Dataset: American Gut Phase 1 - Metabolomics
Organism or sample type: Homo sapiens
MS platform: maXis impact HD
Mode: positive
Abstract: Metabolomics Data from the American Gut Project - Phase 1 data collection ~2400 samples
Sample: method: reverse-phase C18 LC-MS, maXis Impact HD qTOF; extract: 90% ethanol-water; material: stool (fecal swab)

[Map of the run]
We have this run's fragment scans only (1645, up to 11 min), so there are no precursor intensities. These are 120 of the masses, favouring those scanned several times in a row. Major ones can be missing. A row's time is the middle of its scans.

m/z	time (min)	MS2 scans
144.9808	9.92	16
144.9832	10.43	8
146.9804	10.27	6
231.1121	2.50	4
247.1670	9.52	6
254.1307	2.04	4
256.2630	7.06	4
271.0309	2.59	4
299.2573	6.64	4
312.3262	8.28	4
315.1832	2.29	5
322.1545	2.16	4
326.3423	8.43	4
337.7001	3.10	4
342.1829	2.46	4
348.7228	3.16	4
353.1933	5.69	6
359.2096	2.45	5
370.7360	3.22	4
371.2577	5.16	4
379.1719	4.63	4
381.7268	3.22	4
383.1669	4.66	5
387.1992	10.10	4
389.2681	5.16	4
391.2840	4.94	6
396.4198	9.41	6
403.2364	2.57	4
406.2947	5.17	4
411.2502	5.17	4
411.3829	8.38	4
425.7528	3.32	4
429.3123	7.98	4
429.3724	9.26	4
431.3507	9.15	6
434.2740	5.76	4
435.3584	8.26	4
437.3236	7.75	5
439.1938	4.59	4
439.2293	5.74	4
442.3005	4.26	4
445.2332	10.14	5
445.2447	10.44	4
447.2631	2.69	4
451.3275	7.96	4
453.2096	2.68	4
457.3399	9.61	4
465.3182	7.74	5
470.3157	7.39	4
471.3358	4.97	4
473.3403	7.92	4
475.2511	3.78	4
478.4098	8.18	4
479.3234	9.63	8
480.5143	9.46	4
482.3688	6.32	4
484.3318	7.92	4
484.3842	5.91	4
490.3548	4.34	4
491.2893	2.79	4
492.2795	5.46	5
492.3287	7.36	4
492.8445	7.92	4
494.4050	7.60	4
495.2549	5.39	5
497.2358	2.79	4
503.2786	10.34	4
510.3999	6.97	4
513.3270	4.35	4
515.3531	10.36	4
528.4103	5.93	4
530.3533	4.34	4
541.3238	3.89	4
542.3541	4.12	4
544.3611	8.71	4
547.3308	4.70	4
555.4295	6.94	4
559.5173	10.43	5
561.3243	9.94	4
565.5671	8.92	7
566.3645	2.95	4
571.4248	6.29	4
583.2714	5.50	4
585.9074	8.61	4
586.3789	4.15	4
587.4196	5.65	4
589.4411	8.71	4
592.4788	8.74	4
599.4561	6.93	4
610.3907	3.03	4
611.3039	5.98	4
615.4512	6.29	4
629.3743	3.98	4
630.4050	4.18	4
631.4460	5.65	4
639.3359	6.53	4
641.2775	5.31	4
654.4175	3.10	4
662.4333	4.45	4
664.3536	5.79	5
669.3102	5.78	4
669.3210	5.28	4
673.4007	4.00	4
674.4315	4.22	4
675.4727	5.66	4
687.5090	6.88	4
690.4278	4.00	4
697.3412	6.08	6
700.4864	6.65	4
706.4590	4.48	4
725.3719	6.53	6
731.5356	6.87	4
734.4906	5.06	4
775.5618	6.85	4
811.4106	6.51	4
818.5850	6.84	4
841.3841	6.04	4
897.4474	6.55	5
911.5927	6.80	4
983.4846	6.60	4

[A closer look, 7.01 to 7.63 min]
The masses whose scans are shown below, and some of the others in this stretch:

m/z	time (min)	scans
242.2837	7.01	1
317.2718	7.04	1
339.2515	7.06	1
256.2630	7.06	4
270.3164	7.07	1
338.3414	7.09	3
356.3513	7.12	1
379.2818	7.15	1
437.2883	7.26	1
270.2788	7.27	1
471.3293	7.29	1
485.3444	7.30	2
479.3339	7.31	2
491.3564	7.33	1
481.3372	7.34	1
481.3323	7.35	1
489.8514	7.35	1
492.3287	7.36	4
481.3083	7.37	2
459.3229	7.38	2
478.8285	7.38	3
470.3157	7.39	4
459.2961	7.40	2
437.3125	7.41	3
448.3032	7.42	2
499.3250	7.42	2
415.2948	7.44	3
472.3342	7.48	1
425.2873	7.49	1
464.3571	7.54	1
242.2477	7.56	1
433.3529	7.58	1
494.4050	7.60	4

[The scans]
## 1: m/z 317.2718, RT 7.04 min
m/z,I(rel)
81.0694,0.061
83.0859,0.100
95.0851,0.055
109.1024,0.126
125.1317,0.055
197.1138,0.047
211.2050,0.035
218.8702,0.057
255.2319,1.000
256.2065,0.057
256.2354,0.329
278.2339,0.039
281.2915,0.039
By mass alone: 125.1317 C9H17+, 95.0851 C7H11+, 83.0859 C6H11+, 81.0694 C6H9+.

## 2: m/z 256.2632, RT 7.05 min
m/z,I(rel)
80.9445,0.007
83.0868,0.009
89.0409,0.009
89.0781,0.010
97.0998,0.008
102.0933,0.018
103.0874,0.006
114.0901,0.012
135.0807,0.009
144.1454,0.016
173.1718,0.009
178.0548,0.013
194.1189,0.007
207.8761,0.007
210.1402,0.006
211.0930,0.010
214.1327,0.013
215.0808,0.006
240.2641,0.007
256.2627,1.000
Tentative composition C16H34NO+. This scan alone may not settle the call.

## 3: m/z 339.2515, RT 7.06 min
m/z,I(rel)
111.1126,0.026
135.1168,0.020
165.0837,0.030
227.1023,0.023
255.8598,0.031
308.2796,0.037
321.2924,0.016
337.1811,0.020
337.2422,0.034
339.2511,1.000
Tentative composition C18H36NaO4+. This scan alone may not settle the call.

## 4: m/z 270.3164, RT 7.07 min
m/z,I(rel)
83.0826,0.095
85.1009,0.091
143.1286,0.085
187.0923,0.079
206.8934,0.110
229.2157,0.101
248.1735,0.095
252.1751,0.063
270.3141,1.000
Tentative composition C18H40N+.

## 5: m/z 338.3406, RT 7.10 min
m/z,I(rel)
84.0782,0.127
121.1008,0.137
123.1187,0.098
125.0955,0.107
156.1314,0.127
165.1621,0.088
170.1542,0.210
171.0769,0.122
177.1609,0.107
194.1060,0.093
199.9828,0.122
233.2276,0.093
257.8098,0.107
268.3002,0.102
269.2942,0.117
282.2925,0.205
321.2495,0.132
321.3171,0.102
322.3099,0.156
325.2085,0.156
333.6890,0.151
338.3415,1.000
Tentative composition C22H44NO+.

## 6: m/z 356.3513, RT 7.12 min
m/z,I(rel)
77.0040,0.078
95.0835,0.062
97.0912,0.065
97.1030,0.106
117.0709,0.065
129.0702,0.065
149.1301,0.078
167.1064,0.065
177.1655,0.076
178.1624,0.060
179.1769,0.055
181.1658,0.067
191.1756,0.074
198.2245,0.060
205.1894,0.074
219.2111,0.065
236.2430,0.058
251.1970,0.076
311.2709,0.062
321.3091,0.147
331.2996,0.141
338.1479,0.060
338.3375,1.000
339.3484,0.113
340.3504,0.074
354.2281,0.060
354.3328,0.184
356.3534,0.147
Tentative composition C22H46NO2+.

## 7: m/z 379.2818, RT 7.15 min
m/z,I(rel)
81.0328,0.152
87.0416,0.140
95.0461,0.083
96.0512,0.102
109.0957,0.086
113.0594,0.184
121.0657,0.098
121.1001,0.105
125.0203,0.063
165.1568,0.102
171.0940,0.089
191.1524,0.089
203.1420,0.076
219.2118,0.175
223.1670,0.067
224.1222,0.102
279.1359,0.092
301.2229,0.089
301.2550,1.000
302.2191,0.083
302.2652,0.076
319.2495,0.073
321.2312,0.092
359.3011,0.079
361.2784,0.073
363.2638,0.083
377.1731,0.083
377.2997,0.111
The ion is C23H39O4+. This scan alone may not settle the call.

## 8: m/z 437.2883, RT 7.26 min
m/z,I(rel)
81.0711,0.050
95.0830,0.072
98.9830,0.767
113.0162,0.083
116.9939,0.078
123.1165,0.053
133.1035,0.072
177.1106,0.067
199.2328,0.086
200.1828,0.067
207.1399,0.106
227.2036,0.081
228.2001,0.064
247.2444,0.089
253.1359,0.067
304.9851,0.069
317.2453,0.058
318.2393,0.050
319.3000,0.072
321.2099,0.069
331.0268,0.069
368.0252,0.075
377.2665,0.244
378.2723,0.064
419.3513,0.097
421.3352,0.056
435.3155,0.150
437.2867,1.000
Tentative composition C23H42NaO6+. This scan alone may not settle the call. Confidence 0.76.
Peaks:
- 437.2867: C23H42NaO6+ (precursor)
- 377.2665: C21H38NaO4+ loss of C2H4O2
- 319.3000: C22H39O+
- 123.1165: C9H15+

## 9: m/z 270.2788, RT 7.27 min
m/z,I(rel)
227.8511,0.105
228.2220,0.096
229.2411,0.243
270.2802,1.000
Tentative composition C17H36NO+.

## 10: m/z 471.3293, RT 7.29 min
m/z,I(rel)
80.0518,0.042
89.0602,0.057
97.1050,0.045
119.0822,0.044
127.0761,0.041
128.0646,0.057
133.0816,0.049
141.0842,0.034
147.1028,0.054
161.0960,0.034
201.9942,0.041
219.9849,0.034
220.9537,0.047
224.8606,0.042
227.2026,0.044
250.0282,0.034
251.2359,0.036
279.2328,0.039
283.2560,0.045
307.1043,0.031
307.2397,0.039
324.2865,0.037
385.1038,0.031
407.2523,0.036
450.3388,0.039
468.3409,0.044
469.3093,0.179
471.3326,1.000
By mass alone: 127.0761 C7H11O2+, 89.0602 C4H9O2+. Commonly read as 89.0602 (polyethylene glycol unit), though other structures fit.

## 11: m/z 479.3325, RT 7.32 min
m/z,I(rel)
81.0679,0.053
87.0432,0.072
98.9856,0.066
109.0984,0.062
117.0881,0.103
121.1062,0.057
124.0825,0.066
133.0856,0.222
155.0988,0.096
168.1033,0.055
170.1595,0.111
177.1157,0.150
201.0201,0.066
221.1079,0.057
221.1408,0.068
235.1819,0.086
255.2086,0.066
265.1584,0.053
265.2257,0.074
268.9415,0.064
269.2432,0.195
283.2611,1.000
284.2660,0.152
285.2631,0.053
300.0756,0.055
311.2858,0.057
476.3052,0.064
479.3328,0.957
Tentative composition C26H48NaO6+. This ion alone may not settle the call. Confidence 0.72.
Peaks:
- 479.3328: C26H48NaO6+ (precursor)
- 283.2611: C18H35O2+
- 87.0432: C4H7O2+

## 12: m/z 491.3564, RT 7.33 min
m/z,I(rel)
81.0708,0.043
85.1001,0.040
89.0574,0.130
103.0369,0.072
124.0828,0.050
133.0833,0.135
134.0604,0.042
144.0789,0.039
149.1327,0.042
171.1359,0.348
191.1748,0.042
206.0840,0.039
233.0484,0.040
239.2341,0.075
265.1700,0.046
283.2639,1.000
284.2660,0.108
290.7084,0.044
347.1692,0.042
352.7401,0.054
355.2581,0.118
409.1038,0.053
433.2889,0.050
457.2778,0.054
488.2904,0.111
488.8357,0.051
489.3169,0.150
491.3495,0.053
Tentative composition C26H51O8+.

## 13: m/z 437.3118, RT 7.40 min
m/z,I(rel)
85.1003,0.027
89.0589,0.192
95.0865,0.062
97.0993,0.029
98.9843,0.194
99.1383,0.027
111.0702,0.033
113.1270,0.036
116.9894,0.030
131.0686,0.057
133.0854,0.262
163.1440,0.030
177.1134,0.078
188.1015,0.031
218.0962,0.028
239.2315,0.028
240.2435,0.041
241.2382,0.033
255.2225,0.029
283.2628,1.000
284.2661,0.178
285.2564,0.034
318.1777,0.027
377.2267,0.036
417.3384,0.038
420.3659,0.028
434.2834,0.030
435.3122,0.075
Tentative composition C22H45O8+. This scan alone may not settle the call. Confidence 0.78.
Peaks:
- 283.2628: C18H35O2+
- 133.0854: C6H13O3+
- 89.0589: C4H9O2+

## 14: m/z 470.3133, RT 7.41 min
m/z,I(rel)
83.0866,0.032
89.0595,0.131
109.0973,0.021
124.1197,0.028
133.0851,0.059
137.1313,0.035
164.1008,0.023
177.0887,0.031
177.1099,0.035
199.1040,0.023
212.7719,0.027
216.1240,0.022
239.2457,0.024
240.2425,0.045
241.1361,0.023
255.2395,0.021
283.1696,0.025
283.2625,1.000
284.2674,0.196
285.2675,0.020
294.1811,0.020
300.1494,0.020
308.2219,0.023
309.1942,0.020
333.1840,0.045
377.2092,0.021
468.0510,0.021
Tentative composition C25H44NO7+. This scan alone may not settle the call. Confidence 0.64.
Peaks:
- 283.2625: C18H35O2+

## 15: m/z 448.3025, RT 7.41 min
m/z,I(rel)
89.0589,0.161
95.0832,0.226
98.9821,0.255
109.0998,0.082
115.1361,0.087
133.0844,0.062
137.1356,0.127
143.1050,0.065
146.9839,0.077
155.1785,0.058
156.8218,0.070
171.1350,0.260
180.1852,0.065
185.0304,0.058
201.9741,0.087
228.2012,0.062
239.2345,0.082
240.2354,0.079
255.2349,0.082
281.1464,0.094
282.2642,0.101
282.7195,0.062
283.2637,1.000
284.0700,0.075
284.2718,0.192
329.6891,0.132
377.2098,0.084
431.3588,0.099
Tentative composition C26H42NO5+. This scan alone may not settle the call. Confidence 0.88.
Peaks:
- 283.2637: C18H35O2+
- 155.1785: C11H23+

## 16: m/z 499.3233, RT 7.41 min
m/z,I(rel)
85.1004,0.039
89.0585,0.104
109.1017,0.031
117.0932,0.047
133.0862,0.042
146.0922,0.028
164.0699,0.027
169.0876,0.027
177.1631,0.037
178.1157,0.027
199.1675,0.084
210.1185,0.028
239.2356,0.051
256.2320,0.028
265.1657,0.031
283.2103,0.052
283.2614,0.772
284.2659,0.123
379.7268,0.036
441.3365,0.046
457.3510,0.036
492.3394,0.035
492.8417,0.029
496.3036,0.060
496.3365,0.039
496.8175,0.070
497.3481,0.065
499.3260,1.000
By mass alone: 133.0862 C6H13O3+, 85.1004 C6H13+.

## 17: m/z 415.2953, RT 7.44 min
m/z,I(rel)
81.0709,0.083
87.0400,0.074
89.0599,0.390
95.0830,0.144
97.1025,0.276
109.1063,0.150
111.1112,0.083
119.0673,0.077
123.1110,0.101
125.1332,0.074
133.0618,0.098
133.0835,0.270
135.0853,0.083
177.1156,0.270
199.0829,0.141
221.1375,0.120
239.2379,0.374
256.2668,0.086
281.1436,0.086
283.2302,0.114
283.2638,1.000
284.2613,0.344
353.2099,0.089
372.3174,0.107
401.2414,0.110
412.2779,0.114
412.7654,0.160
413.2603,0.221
By mass alone: 125.1332 C9H17+, 89.0599 C4H9O2+. Commonly read as 89.0599 (polyethylene glycol unit), though other structures fit.

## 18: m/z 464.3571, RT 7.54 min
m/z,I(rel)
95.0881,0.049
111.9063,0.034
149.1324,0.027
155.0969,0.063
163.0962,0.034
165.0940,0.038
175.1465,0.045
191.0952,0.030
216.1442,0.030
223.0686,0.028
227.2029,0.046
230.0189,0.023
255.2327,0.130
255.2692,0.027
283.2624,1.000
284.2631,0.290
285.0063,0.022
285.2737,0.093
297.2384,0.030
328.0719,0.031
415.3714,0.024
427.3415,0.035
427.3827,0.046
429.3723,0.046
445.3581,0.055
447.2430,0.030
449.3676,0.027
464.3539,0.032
Tentative composition C24H50NO7+. Confidence 0.63.
Peaks:
- 464.3539: C24H50NO7+ (precursor)
- 283.2624: C18H35O2+
- 255.2327: C16H31O2+

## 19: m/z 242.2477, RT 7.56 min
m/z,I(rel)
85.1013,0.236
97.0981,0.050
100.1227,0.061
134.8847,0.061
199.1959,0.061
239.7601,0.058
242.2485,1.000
Tentative composition C15H32NO+.

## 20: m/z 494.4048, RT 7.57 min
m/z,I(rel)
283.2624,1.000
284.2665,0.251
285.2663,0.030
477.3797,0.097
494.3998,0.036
The ion is C26H56NO7+. Much of the strong signal is not assigned to this ion.

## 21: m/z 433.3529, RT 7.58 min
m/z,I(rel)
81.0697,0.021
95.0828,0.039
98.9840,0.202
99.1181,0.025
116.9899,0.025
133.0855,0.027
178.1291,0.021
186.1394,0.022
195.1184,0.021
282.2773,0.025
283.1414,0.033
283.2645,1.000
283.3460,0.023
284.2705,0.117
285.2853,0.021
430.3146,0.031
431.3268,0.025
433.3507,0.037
The ion is C24H49O6+. This scan alone may not settle the call.

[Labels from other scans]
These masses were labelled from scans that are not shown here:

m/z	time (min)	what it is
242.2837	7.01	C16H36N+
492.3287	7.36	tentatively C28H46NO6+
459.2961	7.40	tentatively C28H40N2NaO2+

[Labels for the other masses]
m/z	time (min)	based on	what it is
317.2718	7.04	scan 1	unknown
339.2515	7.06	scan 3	tentatively C18H36NaO4+
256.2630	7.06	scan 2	tentatively C16H34NO+
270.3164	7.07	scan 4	tentatively C18H40N+
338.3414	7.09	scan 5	tentatively C22H44NO+
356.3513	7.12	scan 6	tentatively C22H46NO2+
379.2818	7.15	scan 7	probably C23H39O4+
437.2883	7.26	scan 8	tentatively C23H42NaO6+
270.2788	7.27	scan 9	tentatively C17H36NO+
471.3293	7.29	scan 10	unknown
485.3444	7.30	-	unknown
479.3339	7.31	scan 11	tentatively C26H48NaO6+
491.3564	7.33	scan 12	tentatively C26H51O8+
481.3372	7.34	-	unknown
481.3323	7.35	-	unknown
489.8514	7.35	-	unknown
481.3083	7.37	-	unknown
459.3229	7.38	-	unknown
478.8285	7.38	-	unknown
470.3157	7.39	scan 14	tentatively C25H44NO7+
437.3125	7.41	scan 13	tentatively C22H45O8+
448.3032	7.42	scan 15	tentatively C26H42NO5+
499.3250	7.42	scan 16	unknown
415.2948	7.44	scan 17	unknown
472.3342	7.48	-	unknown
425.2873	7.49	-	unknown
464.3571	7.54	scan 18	tentatively C24H50NO7+
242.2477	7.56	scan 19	tentatively C15H32NO+
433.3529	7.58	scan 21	probably C24H49O6+
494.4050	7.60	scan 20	probably C26H56NO7+ (the spectrum may be mixed)